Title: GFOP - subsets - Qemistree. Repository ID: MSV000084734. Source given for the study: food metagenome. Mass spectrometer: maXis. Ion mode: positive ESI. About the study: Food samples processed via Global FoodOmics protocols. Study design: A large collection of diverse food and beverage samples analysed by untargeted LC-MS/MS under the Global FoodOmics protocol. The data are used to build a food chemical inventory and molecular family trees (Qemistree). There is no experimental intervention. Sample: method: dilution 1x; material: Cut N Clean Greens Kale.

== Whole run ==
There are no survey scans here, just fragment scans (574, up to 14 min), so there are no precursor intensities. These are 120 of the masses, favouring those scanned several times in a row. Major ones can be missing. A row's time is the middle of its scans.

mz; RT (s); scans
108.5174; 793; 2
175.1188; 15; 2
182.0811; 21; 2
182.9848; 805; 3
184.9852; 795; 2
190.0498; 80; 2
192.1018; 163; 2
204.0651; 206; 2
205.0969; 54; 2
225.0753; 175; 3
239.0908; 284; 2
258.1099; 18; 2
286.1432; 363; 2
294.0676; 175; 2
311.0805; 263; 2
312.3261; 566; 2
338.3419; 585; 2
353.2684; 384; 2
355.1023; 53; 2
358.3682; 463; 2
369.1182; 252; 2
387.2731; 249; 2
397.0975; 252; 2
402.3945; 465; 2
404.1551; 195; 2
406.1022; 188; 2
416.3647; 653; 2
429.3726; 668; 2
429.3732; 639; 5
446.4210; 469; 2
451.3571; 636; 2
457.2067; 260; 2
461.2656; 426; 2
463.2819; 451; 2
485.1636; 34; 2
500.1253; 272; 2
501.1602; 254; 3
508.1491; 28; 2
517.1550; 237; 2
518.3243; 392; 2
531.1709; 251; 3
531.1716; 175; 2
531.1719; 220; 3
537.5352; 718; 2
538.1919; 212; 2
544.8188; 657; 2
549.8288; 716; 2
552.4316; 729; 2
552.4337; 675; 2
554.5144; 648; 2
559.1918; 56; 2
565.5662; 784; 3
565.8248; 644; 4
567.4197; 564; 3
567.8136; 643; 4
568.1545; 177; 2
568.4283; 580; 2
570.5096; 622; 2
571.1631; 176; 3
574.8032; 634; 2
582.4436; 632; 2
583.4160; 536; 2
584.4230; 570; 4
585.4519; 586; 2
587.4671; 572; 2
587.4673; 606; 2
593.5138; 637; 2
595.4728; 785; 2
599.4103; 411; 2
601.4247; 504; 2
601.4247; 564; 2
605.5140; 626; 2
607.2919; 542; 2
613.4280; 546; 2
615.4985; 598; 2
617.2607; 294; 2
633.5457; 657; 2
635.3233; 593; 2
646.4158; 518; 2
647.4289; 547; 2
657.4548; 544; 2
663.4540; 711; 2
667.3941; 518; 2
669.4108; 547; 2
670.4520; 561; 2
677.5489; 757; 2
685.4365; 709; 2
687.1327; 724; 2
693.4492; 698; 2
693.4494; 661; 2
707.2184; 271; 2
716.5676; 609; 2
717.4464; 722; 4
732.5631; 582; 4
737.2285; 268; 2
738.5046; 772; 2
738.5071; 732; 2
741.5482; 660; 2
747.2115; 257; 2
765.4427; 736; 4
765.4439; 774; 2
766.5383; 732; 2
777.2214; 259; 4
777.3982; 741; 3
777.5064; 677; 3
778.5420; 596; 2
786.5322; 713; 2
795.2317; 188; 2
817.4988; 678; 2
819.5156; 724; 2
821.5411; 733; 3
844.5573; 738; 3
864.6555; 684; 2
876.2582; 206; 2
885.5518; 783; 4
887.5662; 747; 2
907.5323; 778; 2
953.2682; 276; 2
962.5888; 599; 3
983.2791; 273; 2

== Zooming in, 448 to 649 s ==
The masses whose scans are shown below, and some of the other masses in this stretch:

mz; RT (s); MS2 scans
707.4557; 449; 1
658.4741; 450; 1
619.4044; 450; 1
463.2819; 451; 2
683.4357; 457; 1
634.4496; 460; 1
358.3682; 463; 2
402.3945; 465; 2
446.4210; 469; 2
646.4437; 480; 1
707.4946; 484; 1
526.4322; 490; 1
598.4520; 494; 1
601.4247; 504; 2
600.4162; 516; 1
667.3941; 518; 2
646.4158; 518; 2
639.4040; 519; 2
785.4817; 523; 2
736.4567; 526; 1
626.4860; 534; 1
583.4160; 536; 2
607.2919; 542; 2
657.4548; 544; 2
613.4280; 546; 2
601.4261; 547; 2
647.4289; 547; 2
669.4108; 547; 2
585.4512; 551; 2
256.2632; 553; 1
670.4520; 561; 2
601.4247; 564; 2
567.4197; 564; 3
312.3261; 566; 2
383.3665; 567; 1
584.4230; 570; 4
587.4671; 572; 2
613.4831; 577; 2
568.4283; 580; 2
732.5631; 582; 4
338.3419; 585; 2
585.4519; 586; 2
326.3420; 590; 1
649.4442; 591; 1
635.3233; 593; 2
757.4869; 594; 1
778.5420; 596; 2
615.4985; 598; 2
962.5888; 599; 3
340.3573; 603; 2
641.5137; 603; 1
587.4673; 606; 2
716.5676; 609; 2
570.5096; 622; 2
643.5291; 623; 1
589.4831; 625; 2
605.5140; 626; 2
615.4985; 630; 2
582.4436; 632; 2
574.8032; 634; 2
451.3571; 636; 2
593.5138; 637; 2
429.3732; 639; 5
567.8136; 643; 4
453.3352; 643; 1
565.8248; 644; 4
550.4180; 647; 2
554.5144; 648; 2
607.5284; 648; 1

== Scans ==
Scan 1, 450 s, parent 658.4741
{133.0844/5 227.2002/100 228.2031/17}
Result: Likely CCCCCCCCCCCC(=O)OCCOCCOCCOCCOCCOCCOCCOCCOCCOCCO or a close isomer (C32H64O12, [M+NH4]+). (p = 0.75). Class: Fatty Acyls.
Fragment ions:
m/z 227.2002 C14H27O2+

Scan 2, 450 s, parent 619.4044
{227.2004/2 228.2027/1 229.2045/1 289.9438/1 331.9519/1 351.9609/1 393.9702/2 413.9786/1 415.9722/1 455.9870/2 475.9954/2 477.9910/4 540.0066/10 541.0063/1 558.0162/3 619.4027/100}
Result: Ion formula probably C30H60NaO11+.

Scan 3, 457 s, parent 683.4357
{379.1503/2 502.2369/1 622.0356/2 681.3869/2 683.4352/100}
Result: Ion formula probably C35H64NaO11+. This ion alone may not settle the call.

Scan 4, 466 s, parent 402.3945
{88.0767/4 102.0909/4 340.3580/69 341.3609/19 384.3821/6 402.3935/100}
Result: [M+H]+ of C24H51NO3; a weak lead is 2-[2-(2-hydroxyethoxy)ethyl-octadecylamino]ethanol, CCCCCCCCCCCCCCCCCCN(CCO)CCOCCO or something close to it. (p = 0.64). Class: Organonitrogen compounds. This scan alone may not settle the call.
Fragment ions:
m/z 402.3935 precursor
m/z 384.3821 C24H50NO2+ (H2O lost)
m/z 340.3580 C22H46NO+ (C2H6O2 lost)
m/z 102.0909 C5H12NO+

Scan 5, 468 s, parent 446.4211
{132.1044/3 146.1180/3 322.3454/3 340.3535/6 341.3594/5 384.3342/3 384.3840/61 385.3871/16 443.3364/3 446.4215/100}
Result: Low-mass fragments fit 146.1180 C7H16NO2+. Tentative formulas, best first: C26H56NO4+ 0.20. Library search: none.

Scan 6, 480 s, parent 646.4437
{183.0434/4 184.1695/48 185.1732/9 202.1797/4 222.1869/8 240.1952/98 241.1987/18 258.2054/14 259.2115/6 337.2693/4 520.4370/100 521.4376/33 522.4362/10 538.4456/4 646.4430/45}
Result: A weak lead: PC 26:2, C34H64NO8P, [M+H]+. (p = 0.62).
Fragment ions:
m/z 646.4430 precursor
m/z 538.4456 C32H60NO5+
m/z 520.4370 C32H58NO4+
m/z 258.2054 C14H28NO3+
m/z 240.1952 C14H26NO2+
m/z 202.1797 C11H24NO2+
m/z 184.1695 C11H22NO+
m/z 183.0434 C12H7O2+

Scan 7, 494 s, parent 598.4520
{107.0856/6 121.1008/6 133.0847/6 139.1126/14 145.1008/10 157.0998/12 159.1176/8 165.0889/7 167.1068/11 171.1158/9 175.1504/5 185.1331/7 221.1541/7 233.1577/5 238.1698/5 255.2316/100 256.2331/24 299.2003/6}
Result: Ion formula probably C30H64NO10+. (p = 0.55).
Fragment ions:
m/z 299.2003 C20H27O2+
m/z 255.2316 C16H31O2+
m/z 221.1541 C14H21O2+
m/z 185.1331 C14H17+
m/z 171.1158 C13H15+
m/z 167.1068 C10H15O2+
m/z 159.1176 C12H15+
m/z 145.1008 C11H13+
m/z 121.1008 C9H13+
m/z 107.0856 C8H11+

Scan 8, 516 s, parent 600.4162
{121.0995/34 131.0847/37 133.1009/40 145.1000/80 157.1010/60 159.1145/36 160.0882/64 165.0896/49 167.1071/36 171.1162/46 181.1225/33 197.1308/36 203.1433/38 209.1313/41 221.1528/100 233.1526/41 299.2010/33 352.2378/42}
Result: Low-mass fragments fit 171.1162 C13H15+, 167.1071 C10H15O2+, 157.1010 C12H13+, 133.1009 C10H13+, 131.0847 C10H11+. Formula: undetermined. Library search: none.

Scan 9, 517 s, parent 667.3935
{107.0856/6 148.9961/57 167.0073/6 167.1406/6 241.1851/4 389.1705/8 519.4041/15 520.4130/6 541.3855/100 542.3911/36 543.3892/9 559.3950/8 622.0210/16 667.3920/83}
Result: Low-mass fragments fit 107.0856 C8H11+. Tentative formulas, best first: C36H56N2NaO8+ 0.14. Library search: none.

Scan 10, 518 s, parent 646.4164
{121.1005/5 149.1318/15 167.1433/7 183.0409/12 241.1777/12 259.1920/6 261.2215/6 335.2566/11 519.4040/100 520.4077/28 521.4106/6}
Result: Low-mass fragments fit 167.1433 C11H19O+, 149.1318 C11H17+, 121.1005 C9H13+. Formula: undetermined. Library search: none.

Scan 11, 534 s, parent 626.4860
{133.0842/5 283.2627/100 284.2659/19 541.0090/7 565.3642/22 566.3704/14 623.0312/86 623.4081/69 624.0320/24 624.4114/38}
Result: [M+NH4]+ of C32H64O10; a weak lead is CCCCCCCCCCCCCCCC(=O)OCCOCCOCCOCCOCCOCCOCCOCCO or something close to it. Some main peaks are unassigned, so the spectrum may be mixed.

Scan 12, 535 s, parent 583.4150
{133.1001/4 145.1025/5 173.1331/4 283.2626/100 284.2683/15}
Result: Composition C40H55O3+; not identified further. (p = 0.96). Class: Prenol lipids. This scan alone may not settle the call.
Fragment ions:
m/z 283.2626 C18H35O2+
m/z 173.1331 C13H17+
m/z 133.1001 C10H13+

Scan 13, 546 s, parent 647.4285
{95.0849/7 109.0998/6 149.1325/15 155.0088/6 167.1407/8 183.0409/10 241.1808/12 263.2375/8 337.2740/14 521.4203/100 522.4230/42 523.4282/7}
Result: C34H64O9P+; most likely C34H63O9P as [M+H]+. No structure assigned. (p = 0.74).
Structure candidates for C34H63O9P [M+H]+, most likely first:
CCCCCC=CCC=CCCCCCCCC(=O)OC(COC(=O)CCCCCCCCCCO)COP(=O)(O)OCC (in silico), p=0.11
CCCCCC=CCC=CCCCCCCCC(=O)OCC(COP(=O)(O)OCC)OC(=O)CCCCCCCCCCO (in silico), p=0.05
something else, p=0.84
Fragment ions:
m/z 521.4203 C32H57O5+
m/z 337.2740 C21H37O3+
m/z 263.2375 C18H31O+
m/z 241.1808 C14H25O3+
m/z 183.0409 C5H12O5P+
m/z 149.1325 C11H17+
m/z 95.0849 C7H11+

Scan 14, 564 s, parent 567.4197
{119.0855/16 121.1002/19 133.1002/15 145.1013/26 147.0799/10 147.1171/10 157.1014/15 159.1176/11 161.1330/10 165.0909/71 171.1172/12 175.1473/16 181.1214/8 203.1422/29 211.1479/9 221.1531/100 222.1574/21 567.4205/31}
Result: C40H55O2+; most likely C40H54O2 as [M+H]+. No structure assigned. (p = 0.78). Class: Prenol lipids.
Structure candidates for C40H54O2 [M+H]+, most likely first:
Diatoxanthin, CC(C#CC1=C(C)CC(O)CC1(C)C)=CC=CC(C)=CC=CC=C(C)C=CC=C(C)C=CC1=C(C)CC(O)CC1(C)C, p=0.07
CC(C#CC1=C(C)CCCC1(C)C)=CC=CC(C)=CC=CC=C(C)C=CC=C(C)C=CC12OC(CC1(C)C)CC2(C)O (in silico), p=0.03
something else, p=0.90
Fragment ions:
m/z 567.4205 precursor
m/z 221.1531 C14H21O2+
m/z 211.1479 C16H19+
m/z 203.1422 C14H19O+
m/z 181.1214 C11H17O2+
m/z 175.1473 C13H19+
m/z 171.1172 C13H15+
m/z 165.0909 C10H13O2+
m/z 161.1330 C12H17+
m/z 159.1176 C12H15+
m/z 157.1014 C12H13+
m/z 147.1171 C11H15+
m/z 147.0799 C10H11O+
m/z 145.1013 C11H13+
m/z 133.1002 C10H13+
m/z 121.1002 C9H13+
m/z 119.0855 C9H11+

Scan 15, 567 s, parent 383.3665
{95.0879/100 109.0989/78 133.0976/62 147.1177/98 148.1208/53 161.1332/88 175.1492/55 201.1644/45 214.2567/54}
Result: Composition C28H47+; not identified further. May be an in-source fragment.

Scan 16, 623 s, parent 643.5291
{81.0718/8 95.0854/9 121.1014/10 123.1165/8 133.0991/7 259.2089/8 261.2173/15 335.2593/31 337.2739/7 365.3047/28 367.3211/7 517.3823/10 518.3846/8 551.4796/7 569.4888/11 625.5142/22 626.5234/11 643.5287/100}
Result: Low-mass fragments fit 123.1165 C9H15+, 121.1014 C9H13+, 95.0854 C7H11+. Formula: undetermined. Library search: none.

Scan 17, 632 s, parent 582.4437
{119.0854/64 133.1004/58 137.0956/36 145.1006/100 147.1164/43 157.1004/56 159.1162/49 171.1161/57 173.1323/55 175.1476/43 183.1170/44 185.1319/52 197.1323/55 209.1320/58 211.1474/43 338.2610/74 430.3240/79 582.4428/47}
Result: Low-mass fragments fit 173.1323 C13H17+, 171.1161 C13H15+, 159.1162 C12H15+, 157.1004 C12H13+, 147.1164 C11H15+, 145.1006 C11H13+, 133.1004 C10H13+, 119.0854 C9H11+. Tentative formulas, best first: C37H61NO2P+ 0.11. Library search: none.

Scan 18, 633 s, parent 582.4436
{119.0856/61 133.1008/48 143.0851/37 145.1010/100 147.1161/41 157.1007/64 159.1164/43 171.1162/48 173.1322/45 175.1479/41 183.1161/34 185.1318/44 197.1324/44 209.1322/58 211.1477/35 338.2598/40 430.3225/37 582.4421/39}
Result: Low-mass fragments fit 173.1322 C13H17+, 171.1162 C13H15+, 159.1164 C12H15+, 157.1007 C12H13+, 147.1161 C11H15+, 145.1010 C11H13+, 143.0851 C11H11+, 133.1008 C10H13+, 119.0856 C9H11+. Tentative formulas, best first: C37H61NO2P+ 0.12. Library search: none.

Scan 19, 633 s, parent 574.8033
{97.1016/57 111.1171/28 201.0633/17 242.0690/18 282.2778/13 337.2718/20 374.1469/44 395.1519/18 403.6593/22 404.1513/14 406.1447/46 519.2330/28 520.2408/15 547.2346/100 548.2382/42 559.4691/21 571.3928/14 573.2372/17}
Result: Low-mass fragments fit 111.1171 C8H15+, 97.1016 C7H13+. Formula: undetermined. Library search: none.

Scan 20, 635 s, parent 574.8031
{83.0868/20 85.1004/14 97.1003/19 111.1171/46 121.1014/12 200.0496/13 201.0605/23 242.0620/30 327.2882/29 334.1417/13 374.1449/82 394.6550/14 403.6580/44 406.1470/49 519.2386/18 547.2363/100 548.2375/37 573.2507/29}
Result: Low-mass fragments fit 121.1014 C9H13+, 111.1171 C8H15+, 97.1003 C7H13+, 85.1004 C6H13+. Formula: undetermined. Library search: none.

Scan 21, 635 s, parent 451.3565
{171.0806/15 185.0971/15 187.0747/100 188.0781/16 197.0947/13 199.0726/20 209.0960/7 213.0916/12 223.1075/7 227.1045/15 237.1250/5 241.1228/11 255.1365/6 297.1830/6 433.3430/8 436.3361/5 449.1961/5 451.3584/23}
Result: Ion formula probably C29H48NaO2+. This ion alone may not settle the call.

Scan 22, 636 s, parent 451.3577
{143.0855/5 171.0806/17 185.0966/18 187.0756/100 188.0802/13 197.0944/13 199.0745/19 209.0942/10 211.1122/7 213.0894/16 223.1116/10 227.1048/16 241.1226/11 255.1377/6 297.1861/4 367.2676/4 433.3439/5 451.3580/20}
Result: [M+H]+ of C31H46O2; a weak lead is Phylloquinone, CC(=CCC1=C(C)C(=O)c2ccccc2C1=O)CCCC(C)CCCC(C)CCCC(C)C or something close to it. (p = 0.58). Class: Prenol lipids.
Structure candidates, most likely first:
Phylloquinone, CC(=CCC1=C(C)C(=O)c2ccccc2C1=O)CCCC(C)CCCC(C)CCCC(C)C as [M+H]+, p=0.45
Cc1c2c(c3ccccc3c1O)OC(C)(CCCC(C)CCCC(C)CCCC(C)C)C=C2 as [M+H]+, p=0.12
2-Hydroxy-vitamin K, CC(=CCC1C(=O)c2ccccc2C(=O)C1(C)O)CCCC(C)CCCC(C)CCCC(C)C as [M+H-H2O]+, p=0.04
3-hydroxy-2-methyl-3-phytyl-2,3-dihydro-1,4-naphthoquinone, CC(=CCC1(O)C(=O)c2ccccc2C(=O)C1C)CCCC(C)CCCC(C)CCCC(C)C as [M+H-H2O]+, p=0.03
something else, p=0.36
Fragment ions:
m/z 451.3580 precursor
m/z 433.3439 C31H45O+ (H2O lost)
m/z 297.1861 C20H25O2+
m/z 255.1377 C17H19O2+
m/z 241.1226 C16H17O2+
m/z 223.1116 C16H15O+
m/z 211.1122 C15H15O+
m/z 199.0745 C13H11O2+
m/z 187.0756 C12H11O2+
m/z 185.0966 C13H13O+
m/z 171.0806 C12H11O+
m/z 143.0855 C11H11+

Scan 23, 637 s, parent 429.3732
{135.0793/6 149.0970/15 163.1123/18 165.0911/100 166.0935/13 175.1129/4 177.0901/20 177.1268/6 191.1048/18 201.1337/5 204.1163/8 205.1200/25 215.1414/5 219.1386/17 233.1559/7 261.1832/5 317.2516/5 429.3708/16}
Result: Composition C29H49O2+; not identified further. (p = 0.94). Class: Prenol lipids. This scan alone may not settle the call.
Fragment ions:
m/z 429.3708 precursor
m/z 261.1832 C17H25O2+
m/z 219.1386 C14H19O2+
m/z 177.1268 C12H17O+
m/z 177.0901 C11H13O2+
m/z 165.0911 C10H13O2+
m/z 163.1123 C11H15O+
m/z 135.0793 C9H11O+

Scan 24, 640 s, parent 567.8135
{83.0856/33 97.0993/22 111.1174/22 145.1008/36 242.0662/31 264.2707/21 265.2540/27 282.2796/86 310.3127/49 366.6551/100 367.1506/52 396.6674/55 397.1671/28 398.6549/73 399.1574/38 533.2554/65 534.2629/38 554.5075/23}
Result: Low-mass fragments fit 145.1008 C11H13+, 111.1174 C8H15+, 83.0856 C6H11+. Formula: undetermined. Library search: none.

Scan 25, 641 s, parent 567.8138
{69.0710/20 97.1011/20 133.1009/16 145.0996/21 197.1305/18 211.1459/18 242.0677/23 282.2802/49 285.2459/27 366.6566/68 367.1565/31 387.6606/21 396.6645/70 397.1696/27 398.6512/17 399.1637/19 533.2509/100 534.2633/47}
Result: Low-mass fragments fit 133.1009 C10H13+, 97.1011 C7H13+. Formula: undetermined. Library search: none.

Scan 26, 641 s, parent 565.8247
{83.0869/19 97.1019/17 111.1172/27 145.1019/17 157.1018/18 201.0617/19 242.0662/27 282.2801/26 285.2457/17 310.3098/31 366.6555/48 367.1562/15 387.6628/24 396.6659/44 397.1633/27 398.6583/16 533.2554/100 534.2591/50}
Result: Low-mass fragments fit 157.1018 C12H13+, 111.1172 C8H15+, 97.1019 C7H13+. Formula: undetermined. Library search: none.

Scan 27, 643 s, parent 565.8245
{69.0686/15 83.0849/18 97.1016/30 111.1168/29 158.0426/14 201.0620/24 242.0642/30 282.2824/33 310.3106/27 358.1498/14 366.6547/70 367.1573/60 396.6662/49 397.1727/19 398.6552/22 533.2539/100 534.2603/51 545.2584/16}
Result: Low-mass fragments fit 111.1168 C8H15+, 97.1016 C7H13+, 83.0849 C6H11+. Formula: undetermined. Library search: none.

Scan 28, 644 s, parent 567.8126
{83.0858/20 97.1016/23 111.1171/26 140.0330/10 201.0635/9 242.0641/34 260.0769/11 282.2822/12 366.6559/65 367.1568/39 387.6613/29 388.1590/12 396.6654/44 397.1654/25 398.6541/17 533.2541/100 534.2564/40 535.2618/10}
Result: Low-mass fragments fit 111.1171 C8H15+, 97.1016 C7H13+, 83.0858 C6H11+. Formula: undetermined. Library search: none.

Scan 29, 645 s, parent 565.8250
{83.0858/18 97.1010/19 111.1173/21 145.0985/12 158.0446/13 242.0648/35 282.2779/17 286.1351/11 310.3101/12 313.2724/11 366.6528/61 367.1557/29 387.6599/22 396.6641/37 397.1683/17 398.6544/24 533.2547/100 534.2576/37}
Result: Low-mass fragments fit 111.1173 C8H15+, 97.1010 C7H13+, 83.0858 C6H11+. Formula: undetermined. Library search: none.

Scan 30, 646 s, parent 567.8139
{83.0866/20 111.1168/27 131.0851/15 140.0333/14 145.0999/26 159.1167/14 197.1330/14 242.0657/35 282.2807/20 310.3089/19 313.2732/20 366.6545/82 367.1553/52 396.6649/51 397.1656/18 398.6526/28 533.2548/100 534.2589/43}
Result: Low-mass fragments fit 159.1167 C12H15+, 140.0333 C6H6NO3+, 131.0851 C10H11+, 111.1168 C8H15+. Formula: undetermined. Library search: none.

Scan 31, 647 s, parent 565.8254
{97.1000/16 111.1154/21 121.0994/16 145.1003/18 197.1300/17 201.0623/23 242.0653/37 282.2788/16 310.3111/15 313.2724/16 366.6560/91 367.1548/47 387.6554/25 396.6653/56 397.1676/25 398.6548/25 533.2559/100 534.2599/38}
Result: Low-mass fragments fit 145.1003 C11H13+. Formula: undetermined. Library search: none.

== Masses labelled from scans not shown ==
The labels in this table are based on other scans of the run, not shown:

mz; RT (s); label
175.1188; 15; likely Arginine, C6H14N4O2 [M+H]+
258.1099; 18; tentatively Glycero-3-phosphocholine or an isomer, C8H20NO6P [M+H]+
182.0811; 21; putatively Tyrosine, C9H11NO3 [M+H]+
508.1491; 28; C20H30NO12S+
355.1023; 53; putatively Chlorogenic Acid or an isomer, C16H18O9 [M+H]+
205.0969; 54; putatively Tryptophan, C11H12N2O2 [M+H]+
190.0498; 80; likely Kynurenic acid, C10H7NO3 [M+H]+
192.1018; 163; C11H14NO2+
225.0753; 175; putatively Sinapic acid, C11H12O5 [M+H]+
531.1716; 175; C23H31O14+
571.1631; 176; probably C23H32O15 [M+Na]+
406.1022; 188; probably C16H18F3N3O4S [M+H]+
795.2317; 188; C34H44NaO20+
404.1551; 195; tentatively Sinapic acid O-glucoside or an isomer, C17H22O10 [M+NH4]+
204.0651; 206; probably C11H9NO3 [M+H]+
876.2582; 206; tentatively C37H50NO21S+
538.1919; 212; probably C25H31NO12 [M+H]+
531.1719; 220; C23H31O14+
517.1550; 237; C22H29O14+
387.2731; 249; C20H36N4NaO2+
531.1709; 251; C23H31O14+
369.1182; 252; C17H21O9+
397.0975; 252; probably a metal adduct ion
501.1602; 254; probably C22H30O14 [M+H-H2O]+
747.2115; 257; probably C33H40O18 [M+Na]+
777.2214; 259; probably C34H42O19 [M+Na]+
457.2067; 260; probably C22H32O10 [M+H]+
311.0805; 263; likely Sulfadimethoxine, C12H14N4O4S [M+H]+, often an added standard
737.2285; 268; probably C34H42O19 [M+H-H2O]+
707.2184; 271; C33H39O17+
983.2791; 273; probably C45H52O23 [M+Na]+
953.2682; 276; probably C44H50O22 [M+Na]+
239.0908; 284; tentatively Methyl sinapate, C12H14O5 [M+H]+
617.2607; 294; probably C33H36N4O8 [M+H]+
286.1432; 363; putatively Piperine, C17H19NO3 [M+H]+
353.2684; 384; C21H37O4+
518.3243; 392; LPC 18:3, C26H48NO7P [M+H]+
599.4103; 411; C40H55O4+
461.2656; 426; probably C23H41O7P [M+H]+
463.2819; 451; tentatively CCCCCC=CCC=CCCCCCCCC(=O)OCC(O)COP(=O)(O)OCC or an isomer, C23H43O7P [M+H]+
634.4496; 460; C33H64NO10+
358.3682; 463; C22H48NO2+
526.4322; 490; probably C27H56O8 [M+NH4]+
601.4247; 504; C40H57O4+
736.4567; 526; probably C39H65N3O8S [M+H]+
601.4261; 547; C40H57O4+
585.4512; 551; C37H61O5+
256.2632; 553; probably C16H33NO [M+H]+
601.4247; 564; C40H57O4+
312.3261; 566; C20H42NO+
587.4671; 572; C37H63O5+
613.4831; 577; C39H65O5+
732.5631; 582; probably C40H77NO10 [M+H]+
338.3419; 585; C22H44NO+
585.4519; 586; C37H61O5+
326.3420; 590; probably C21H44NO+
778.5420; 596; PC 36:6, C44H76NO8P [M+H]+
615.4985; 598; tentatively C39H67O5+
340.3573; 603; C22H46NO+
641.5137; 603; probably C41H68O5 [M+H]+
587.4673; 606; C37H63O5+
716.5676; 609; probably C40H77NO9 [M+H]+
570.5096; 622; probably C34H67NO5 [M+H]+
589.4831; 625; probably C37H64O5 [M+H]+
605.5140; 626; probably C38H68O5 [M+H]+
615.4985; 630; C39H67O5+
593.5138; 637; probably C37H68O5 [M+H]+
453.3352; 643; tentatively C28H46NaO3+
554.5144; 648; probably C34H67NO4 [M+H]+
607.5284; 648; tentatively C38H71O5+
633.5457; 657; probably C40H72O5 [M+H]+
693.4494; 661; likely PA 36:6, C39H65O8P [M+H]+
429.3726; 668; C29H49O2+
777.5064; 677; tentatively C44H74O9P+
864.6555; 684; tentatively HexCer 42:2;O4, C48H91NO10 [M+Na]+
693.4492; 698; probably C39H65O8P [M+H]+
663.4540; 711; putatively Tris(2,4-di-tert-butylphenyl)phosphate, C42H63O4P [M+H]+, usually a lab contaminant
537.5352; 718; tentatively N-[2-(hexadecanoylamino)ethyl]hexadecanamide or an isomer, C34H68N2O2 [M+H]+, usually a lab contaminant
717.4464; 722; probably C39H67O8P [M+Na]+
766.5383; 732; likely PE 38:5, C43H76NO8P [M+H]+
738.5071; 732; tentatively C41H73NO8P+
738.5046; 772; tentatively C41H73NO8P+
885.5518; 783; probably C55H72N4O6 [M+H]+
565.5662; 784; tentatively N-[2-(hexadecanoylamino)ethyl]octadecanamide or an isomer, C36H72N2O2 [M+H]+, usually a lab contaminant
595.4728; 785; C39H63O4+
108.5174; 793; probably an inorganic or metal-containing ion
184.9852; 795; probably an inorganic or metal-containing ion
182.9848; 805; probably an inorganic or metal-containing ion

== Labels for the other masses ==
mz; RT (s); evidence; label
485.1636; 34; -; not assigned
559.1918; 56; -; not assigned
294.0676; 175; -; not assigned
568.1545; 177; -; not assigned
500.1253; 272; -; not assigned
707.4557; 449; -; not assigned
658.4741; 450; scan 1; likely CCCCCCCCCCCC(=O)OCCOCCOCCOCCOCCOCCOCCOCCOCCOCCO or an isomer, C32H64O12 [M+NH4]+, usually a lab contaminant
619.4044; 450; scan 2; tentatively C30H60NaO11+
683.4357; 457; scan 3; tentatively C35H64NaO11+
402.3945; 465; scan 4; tentatively 2-[2-(2-hydroxyethoxy)ethyl-octadecylamino]ethanol or an isomer, C24H51NO3 [M+H]+, usually a lab contaminant
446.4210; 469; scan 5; not assigned
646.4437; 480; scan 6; tentatively PC 26:2, C34H64NO8P [M+H]+
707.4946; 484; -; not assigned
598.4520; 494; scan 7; tentatively C30H64NO10+
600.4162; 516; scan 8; not assigned
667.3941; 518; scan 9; not assigned
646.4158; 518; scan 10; not assigned
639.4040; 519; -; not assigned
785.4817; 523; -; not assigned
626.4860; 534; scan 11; tentatively CCCCCCCCCCCCCCCC(=O)OCCOCCOCCOCCOCCOCCOCCOCCO or an isomer, C32H64O10 [M+NH4]+ (the spectrum may be mixed), usually a lab contaminant
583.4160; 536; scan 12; probably C40H55O3+
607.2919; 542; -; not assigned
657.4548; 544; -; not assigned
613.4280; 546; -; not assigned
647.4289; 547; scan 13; probably C34H63O9P [M+H]+
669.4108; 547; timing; probably [M+Na]+ of the molecule that gives 647.4289 (C34H63O9P)
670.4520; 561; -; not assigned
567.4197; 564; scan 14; probably C40H54O2 [M+H]+
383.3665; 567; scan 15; probably C28H47+
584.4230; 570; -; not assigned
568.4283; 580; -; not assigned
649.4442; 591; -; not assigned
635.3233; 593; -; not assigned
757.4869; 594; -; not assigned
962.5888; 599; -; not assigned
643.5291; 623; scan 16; not assigned
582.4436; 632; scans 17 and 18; not assigned
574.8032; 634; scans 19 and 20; not assigned
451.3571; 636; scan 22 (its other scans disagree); tentatively Phylloquinone or an isomer, C31H46O2 [M+H]+
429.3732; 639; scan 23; probably C29H49O2+
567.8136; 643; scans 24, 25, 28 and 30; not assigned
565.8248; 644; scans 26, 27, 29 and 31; not assigned
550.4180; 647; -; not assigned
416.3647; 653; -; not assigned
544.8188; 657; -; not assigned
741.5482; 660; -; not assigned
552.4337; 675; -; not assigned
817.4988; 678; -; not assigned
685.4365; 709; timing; probably [M+Na]+ of the molecule that gives 663.4540 (putatively Tris(2,4-di-tert-butylphenyl)phosphate), usually a lab contaminant
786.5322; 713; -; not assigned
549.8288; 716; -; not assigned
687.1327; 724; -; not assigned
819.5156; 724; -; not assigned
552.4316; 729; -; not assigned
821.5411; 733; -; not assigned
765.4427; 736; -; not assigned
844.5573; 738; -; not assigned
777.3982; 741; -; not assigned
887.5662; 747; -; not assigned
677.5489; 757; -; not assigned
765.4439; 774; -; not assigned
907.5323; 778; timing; probably [M+Na]+ of the molecule that gives 885.5518 (C55H72N4O6)

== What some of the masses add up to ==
- At 547 s, 2 masses probably come from one molecule, C34H63O9P: 647.4289 [M+H]+ and 669.4108 [M+Na]+.
- At 711 s, 2 masses probably come from one molecule, putatively Tris(2,4-di-tert-butylphenyl)phosphate (C42H63O4P), usually a lab contaminant: 663.4540 [M+H]+ and 685.4365 [M+Na]+.
- At 783 s, 2 masses probably come from one molecule, C55H72N4O6: 885.5518 [M+H]+ and 907.5323 [M+Na]+.